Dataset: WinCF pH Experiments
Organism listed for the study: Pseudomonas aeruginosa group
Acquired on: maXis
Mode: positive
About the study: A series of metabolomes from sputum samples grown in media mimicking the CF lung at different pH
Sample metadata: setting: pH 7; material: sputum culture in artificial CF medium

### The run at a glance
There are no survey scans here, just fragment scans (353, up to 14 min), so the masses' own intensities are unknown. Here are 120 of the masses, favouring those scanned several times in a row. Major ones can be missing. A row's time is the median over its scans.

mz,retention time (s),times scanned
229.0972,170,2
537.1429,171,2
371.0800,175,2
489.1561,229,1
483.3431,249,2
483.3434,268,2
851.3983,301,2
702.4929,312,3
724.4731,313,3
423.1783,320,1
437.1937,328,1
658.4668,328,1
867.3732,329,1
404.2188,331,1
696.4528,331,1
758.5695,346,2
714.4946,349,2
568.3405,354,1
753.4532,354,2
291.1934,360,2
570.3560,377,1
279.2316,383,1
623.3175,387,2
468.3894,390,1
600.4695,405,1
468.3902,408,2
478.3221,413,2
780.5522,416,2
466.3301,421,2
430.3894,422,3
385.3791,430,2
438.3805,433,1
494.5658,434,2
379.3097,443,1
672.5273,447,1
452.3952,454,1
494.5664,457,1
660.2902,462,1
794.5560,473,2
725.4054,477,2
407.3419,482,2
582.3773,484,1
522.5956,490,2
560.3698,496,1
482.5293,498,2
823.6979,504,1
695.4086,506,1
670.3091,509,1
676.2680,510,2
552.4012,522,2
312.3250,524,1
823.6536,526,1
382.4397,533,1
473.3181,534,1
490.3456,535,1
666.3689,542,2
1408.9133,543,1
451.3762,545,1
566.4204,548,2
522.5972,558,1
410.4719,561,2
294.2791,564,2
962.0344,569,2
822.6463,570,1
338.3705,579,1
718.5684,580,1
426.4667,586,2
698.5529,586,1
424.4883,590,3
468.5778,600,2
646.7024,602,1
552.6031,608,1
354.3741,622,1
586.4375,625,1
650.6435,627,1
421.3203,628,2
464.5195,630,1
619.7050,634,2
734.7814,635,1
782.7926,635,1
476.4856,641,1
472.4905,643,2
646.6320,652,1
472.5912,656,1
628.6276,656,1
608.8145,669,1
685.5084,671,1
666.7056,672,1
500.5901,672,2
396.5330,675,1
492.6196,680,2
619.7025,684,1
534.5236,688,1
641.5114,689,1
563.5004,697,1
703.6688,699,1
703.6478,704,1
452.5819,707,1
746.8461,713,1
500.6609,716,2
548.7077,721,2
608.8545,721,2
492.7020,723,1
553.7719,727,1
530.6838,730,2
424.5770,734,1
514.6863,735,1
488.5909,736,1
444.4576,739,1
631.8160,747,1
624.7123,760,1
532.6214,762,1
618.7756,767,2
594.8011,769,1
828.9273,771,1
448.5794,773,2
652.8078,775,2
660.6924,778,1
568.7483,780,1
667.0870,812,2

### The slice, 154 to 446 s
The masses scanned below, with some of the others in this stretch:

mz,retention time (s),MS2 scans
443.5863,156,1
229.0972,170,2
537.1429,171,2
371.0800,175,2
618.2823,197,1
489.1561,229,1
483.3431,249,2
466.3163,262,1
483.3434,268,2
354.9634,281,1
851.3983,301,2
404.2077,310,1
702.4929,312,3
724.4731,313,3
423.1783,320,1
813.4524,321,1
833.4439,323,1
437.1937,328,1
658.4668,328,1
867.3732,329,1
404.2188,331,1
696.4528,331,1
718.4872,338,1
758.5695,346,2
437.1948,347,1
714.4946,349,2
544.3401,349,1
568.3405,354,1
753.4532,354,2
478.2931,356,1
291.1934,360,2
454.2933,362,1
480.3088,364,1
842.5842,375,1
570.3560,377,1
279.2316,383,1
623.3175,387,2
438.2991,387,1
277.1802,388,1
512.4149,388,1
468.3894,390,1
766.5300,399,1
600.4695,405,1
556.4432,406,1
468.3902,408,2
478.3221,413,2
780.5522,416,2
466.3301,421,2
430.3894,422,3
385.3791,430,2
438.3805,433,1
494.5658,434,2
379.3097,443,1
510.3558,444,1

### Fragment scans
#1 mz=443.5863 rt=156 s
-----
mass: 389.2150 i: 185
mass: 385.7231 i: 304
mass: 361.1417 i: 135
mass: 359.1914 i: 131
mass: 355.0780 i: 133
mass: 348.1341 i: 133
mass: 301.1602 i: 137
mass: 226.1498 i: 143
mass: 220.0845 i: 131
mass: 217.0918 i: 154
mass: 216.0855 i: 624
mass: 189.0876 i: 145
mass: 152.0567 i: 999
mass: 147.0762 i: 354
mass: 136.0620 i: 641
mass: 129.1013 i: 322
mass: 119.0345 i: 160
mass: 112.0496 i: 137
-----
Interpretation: Small ions: 147.0762 C5H11N2O3+, 112.0496 C4H6N3O+.

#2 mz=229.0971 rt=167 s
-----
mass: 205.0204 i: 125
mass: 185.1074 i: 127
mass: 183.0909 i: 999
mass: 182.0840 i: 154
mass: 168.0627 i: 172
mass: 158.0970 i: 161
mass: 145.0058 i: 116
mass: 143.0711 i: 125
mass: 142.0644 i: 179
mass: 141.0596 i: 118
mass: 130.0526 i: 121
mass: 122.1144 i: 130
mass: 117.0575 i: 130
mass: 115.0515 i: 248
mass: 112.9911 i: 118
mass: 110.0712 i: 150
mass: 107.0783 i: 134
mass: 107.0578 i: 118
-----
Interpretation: Ion C13H13N2O2+, likely [M+H]+ of C13H12N2O2; structure open.

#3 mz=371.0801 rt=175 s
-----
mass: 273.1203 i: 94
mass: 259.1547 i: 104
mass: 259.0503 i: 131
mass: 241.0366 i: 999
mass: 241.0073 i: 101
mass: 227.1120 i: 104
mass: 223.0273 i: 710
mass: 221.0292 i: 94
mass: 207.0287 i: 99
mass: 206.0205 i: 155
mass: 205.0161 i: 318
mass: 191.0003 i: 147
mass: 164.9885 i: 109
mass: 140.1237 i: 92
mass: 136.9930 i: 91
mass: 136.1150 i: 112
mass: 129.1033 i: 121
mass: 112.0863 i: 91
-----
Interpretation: Tentative composition C19H16ClN2O4+. A better scan would help confirm this. (p = 0.71).
Peaks:
- 241.0366: C10H10ClN2O3+
- 205.0161: C10H6ClN2O+
- 191.0003: C9H4ClN2O+

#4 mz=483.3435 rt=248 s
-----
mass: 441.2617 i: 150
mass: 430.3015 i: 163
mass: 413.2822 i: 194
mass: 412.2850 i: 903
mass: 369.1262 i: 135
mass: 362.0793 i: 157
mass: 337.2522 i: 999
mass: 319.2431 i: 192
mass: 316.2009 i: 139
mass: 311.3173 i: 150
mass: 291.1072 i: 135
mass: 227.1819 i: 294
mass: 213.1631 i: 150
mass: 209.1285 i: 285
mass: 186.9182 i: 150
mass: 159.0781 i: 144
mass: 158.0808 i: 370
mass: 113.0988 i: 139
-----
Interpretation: Ion C26H47N2O6+, likely [M+NH4]+ of C26H43NO6; structure open. (p = 0.75). Likely class: Steroids and steroid derivatives.
Peaks:
- 413.2822: C25H37N2O3+
- 412.2850: C26H38NO3+
- 337.2522: C24H33O+
- 319.2431: C24H31+
- 213.1631: C16H21+
- 209.1285: C11H17N2O2+
- 158.0808: C7H12NO3+
Structure candidates for C26H43NO6 [M+NH4]+, most likely first:
- CC(CCC(=O)NCC(=O)O)C1CCC2C3CC(O)C4C(O)CCCC4(C)C3CC(O)C12C (0.05)
- CC(CCC(=O)NCC(=O)O)C1CCC2C3CC(O)C4CC(O)CCC4(C)C3CC(O)C12C (0.04)
- glycocholic acid, CC(CCC(=O)NCC(=O)O)C1CCC2C3C(O)CC4CC(O)CCC4(C)C3CC(O)C12C (0.03)
- not listed (0.88)

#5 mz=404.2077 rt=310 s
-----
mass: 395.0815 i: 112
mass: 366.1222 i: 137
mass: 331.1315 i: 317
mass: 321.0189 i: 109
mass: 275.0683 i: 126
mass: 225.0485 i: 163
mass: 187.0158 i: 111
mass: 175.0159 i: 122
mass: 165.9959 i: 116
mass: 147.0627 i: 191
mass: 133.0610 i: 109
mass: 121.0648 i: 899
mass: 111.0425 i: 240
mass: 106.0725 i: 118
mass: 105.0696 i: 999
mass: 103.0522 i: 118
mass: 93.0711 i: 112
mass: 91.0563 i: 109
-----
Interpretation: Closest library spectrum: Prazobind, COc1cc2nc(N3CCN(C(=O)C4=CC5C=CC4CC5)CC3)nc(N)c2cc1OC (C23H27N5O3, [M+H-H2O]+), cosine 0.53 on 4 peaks; too weak to name it. Small ions: 105.0696 C8H9+.

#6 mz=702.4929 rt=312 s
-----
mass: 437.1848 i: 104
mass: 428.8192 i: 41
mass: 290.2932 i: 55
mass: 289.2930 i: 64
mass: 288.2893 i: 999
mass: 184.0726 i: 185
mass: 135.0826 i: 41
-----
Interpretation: Tentative composition C41H68NO8+. (p = 0.60).
Peaks:
- 288.2893: C17H38NO2+

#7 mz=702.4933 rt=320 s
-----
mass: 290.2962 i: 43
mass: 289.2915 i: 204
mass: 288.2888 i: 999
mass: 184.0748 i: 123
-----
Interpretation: Tentative composition C41H68NO8+. A better scan would help confirm this. (p = 0.79).
Peaks:
- 288.2888: C17H38NO2+
- 184.0748: C12H10NO+

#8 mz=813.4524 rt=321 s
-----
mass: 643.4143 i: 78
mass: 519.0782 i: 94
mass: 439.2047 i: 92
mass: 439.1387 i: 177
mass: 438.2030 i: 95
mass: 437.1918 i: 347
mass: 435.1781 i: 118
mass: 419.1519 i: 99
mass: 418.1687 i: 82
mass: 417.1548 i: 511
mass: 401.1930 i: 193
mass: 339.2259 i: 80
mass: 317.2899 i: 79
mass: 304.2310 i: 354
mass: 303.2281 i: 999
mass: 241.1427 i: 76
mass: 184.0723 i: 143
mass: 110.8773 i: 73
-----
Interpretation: Tentative composition C45H61N6O8+. This ion alone may not settle the call. (p = 0.59).
Peaks:
- 317.2899: C16H37N4O2+
- 241.1427: C13H21O4+

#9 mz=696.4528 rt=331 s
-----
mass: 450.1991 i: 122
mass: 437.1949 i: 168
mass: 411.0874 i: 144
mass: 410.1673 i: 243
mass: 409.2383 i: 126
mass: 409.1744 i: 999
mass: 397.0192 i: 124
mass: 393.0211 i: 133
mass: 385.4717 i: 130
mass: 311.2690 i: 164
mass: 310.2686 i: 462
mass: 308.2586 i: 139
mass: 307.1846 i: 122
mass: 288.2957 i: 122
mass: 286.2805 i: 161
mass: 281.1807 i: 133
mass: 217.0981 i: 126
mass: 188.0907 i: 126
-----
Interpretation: A weak lead: PC 28:2, C36H68NO8P, [M+Na]+. This ion alone may not settle the call. (p = 0.55).
Peaks:
- 410.1673: C18H30NNaO6P+
- 409.1744: C19H31NaO6P+
- 308.2586: C19H34NO2+
- 188.0907: C8H14NO4+

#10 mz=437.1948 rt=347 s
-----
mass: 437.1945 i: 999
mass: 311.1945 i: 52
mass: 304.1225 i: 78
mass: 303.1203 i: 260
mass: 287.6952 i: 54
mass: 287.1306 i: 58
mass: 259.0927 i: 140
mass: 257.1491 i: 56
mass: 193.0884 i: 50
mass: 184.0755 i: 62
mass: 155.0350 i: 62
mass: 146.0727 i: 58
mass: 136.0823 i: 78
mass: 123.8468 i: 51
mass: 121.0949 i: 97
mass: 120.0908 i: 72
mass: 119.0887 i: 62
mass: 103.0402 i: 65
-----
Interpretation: Tentative composition C24H30NaO6+. A better scan would help confirm this.

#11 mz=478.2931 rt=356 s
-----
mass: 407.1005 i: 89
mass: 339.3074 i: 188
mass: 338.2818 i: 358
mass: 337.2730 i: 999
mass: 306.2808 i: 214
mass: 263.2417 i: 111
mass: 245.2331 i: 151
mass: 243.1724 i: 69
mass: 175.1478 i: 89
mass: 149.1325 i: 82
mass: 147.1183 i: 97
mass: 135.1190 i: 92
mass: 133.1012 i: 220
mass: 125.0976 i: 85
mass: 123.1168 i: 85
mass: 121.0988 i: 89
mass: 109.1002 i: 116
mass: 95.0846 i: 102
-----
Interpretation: Composition C23H45NO7P+; not identified further. (p = 0.99). Likely class: Glycerophospholipids.
Peaks:
- 338.2818: C17H41NO3P+
- 337.2730: C21H37O3+
- 306.2808: C20H36NO+
- 175.1478: C13H19+
- 149.1325: C11H17+
- 133.1012: C10H13+
- 123.1168: C9H15+
- 109.1002: C8H13+
- 95.0846: C7H11+

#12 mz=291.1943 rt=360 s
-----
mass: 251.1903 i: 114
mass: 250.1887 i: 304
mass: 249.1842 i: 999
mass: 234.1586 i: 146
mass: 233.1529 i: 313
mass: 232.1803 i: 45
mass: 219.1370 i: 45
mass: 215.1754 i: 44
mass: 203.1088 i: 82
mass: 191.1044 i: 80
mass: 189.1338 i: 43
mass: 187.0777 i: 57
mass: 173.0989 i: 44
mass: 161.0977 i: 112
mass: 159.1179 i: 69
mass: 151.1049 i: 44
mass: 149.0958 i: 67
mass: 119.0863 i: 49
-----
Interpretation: Composition C18H27O3+; not identified further. A better scan would help confirm this. (p = 0.96).
Peaks:
- 249.1842: C16H25O2+
- 233.1529: C15H21O2+
- 219.1370: C14H19O2+
- 149.0958: C10H13O+
- 119.0863: C9H11+

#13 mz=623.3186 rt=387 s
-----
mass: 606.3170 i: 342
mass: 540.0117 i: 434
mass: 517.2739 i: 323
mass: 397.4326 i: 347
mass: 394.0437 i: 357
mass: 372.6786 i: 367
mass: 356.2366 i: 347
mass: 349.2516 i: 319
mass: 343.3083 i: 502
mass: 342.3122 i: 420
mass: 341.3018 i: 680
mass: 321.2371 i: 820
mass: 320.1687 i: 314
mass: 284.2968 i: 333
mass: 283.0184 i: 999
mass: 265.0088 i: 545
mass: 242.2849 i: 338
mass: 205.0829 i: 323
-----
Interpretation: Tentative composition C27H53NaO12P+. A better scan would help confirm this.

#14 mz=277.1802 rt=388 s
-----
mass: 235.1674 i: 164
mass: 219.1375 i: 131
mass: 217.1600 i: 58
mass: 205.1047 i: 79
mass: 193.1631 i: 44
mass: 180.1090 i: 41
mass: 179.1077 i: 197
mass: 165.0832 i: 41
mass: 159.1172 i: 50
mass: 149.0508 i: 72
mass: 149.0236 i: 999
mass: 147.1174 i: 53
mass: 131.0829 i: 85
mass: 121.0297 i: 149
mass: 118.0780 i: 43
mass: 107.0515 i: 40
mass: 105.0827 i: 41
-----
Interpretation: Ion C17H25O3+, likely [M+H]+ of C17H24O3; structure open. (p = 0.94).
Peaks:
- 235.1674: C15H23O2+
- 219.1375: C14H19O2+
- 159.1172: C12H15+
- 149.0236: C8H5O3+
- 147.1174: C11H15+

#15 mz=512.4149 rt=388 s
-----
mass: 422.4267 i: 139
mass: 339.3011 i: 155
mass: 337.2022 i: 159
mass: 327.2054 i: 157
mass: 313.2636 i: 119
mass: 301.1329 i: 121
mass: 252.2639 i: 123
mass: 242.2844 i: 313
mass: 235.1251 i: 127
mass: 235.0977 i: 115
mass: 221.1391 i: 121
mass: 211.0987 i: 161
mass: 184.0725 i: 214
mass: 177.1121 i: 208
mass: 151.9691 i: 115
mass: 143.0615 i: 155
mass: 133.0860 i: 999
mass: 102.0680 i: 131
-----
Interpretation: Tentative composition C26H58NO8+.

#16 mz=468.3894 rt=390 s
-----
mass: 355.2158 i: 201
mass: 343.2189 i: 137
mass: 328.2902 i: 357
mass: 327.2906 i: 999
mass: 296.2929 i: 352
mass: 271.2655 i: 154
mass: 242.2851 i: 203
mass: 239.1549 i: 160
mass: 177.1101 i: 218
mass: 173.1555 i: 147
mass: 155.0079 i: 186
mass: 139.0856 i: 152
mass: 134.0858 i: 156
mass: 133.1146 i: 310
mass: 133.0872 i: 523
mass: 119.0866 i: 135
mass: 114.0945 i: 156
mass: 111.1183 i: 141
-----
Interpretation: Unknown.

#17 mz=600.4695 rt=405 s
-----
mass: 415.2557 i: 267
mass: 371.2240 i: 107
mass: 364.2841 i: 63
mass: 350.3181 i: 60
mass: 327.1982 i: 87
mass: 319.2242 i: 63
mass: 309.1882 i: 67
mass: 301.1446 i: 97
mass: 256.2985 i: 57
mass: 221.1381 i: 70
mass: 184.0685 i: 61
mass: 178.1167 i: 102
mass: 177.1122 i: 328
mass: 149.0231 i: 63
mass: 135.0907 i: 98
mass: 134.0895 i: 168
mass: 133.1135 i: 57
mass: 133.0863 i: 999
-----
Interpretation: Polidocanol, CCCCCCCCCCCCOCCOCCOCCOCCOCCOCCOCCOCCOCCO or a close isomer (C30H62O10, [M+NH4]+). (p = 0.93). Likely class: Organooxygen compounds.
Peaks:
- 415.2557: C18H39O10+
- 256.2985: C17H38N+
- 221.1381: C10H21O5+
- 177.1122: C8H17O4+
- 149.0231: C8H5O3+
- 133.0863: C6H13O3+
Structure candidates for C30H62O10 [M+NH4]+, most likely first:
- Polidocanol, CCCCCCCCCCCCOCCOCCOCCOCCOCCOCCOCCOCCOCCO (0.44)
- CCCCCCCCCCC(C)OCCOCCOCCOCCOCCOCCOCCOCCOCCO (in silico) (0.06)
- not listed (0.50)

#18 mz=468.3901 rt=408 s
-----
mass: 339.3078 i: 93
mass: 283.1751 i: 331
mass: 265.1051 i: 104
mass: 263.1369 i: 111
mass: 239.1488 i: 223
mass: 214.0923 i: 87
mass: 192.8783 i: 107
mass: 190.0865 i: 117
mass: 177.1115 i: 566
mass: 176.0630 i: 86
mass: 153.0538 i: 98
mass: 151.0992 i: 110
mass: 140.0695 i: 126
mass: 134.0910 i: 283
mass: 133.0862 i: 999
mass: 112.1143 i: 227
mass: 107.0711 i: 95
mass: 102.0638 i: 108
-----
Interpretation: Tentative composition C24H54NO7+. (p = 0.65).
Peaks:
- 283.1751: C12H27O7+
- 239.1488: C10H23O6+
- 214.0923: C6H16NO7+
- 153.0538: C8H9O3+
- 151.0992: C9H13NO+•
- 107.0711: C4H11O3+
Structure candidates for C24H50O7 [M+NH4]+, most likely first:
- Hexaethylene glycol monododecyl ether, CCCCCCCCCCCCOCCOCCOCCOCCOCCOCCO (0.38)
- CC(C)CC(C)CC(OCCOCCOCCOCCOCCOCCO)C(C)(C)C (0.06)
- CC(C)CC(C)CC(CC(C)C)OCCOCCOCCOCCOCCOCCO (0.04)
- not listed (0.52)

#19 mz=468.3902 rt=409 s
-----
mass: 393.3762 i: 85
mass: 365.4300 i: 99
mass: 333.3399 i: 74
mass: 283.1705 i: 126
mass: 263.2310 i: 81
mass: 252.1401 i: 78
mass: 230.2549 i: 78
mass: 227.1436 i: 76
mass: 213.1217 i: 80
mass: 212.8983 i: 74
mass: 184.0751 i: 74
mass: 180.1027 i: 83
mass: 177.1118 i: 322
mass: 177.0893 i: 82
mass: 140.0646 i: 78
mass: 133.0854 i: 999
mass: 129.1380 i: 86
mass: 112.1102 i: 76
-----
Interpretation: Ion C24H54NO7+, likely [M+NH4]+ of C24H50O7; structure open. (p = 0.75).
Peaks:
- 180.1027: C10H14NO2+
Structure candidates for C24H50O7 [M+NH4]+, most likely first:
- Hexaethylene glycol monododecyl ether, CCCCCCCCCCCCOCCOCCOCCOCCOCCOCCO (0.38)
- CC(C)CC(C)CC(OCCOCCOCCOCCOCCOCCO)C(C)(C)C (0.05)
- CC(C)CC(C)CC(CC(C)C)OCCOCCOCCOCCOCCOCCO (0.05)
- CCCCCCCC(CCCC)OCCOCCOCCOCCOCCOCCO (0.03)
- not listed (0.49)

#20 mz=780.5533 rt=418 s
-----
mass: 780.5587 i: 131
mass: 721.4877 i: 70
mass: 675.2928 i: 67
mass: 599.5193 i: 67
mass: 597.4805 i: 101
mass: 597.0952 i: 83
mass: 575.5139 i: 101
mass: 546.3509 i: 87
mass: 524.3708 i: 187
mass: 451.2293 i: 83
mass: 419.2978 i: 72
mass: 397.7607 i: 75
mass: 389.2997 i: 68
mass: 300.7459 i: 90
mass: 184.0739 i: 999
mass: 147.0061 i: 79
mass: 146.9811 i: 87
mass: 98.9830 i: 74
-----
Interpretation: Ion C44H79NO8P+, likely [M+H]+ of C44H78NO8P; structure open. (p = 0.82). Likely class: Glycerophospholipids.
Peaks:
- 780.5587: C44H79NO8P+ precursor
- 575.5139: C34H72O4P+
- 524.3708: C26H55NO7P+
- 184.0739: C5H15NO4P+
- 147.0061: CH8O6P+

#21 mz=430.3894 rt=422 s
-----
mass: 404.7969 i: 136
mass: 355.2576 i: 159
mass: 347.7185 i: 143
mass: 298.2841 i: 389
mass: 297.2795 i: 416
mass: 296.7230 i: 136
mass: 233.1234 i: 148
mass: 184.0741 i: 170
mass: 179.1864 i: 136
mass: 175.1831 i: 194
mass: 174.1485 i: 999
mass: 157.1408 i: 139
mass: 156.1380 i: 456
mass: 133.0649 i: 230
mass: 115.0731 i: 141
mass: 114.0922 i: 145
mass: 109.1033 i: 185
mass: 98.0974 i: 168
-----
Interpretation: Tentative composition C25H52NO4+.

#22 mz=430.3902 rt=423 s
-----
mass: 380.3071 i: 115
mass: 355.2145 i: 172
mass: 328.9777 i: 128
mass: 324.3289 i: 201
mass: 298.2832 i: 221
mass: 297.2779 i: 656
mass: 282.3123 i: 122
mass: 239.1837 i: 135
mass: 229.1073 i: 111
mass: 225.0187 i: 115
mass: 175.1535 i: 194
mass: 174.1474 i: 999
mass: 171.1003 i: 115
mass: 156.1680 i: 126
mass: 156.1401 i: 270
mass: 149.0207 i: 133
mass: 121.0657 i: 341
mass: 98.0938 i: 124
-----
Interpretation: Tentative composition C25H52NO4+. A better scan would help confirm this.

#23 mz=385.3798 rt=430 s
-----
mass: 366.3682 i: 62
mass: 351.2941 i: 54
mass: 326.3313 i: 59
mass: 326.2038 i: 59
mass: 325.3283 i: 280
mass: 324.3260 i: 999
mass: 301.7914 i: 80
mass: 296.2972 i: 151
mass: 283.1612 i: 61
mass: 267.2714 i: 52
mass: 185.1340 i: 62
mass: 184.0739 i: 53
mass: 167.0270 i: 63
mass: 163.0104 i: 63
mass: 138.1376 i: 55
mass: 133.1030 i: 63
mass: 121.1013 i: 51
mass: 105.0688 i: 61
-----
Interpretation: Formula candidates: C23H49N2O2+, score 0.08. Small ions: 121.1013 C9H13+.

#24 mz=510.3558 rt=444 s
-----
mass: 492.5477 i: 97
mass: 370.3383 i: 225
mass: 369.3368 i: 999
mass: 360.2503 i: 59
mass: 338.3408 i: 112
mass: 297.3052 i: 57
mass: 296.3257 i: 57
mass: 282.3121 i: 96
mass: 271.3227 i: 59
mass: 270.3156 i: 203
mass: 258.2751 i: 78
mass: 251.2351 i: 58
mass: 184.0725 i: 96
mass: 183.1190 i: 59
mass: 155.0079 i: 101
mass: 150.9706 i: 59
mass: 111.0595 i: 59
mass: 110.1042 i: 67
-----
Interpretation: Composition C25H53NO7P+; not identified further. (p = 0.98). Likely class: Glycerophospholipids.
Peaks:
- 369.3368: C23H45O3+
- 338.3408: C22H44NO+
- 270.3156: C18H40N+
- 251.2351: C17H31O+
- 184.0725: C5H15NO4P+

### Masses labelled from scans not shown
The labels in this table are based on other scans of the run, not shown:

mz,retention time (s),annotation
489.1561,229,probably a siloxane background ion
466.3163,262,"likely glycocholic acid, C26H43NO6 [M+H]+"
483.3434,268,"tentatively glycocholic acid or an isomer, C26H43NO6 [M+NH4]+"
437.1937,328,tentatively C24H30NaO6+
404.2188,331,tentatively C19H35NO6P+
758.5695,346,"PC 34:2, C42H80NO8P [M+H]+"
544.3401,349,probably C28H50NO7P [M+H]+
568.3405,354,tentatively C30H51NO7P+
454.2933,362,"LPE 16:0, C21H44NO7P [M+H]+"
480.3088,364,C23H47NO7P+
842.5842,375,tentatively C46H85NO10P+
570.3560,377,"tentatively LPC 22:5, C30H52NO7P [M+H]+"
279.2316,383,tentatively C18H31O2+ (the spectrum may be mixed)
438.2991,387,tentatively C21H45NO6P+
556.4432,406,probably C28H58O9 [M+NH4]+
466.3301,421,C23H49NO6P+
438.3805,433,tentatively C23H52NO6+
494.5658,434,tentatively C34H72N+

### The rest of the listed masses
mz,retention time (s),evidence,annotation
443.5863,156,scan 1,no label
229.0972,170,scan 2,probably C13H12N2O2 [M+H]+
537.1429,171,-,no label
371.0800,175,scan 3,tentatively C19H16ClN2O4+
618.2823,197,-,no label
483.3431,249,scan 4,probably C26H43NO6 [M+NH4]+
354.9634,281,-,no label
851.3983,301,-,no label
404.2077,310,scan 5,no label
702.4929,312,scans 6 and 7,tentatively C41H68NO8+
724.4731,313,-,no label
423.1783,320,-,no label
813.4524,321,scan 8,tentatively C45H61N6O8+
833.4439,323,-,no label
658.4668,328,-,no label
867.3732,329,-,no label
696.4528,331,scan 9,"tentatively PC 28:2, C36H68NO8P [M+Na]+"
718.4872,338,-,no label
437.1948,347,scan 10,tentatively C24H30NaO6+
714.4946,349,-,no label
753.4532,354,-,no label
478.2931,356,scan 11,C23H45NO7P+
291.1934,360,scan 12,probably C18H27O3+
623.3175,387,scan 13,tentatively C27H53NaO12P+
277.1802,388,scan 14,probably C17H24O3 [M+H]+
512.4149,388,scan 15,tentatively C26H58NO8+
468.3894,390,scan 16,no label
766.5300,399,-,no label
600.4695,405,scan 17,"Polidocanol or an isomer, C30H62O10 [M+NH4]+, usually a lab contaminant"
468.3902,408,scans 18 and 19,probably C24H50O7 [M+NH4]+
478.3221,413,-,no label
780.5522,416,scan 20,probably C44H78NO8P [M+H]+
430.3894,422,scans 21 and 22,tentatively C25H52NO4+
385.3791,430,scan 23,no label
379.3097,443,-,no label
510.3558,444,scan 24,C25H53NO7P+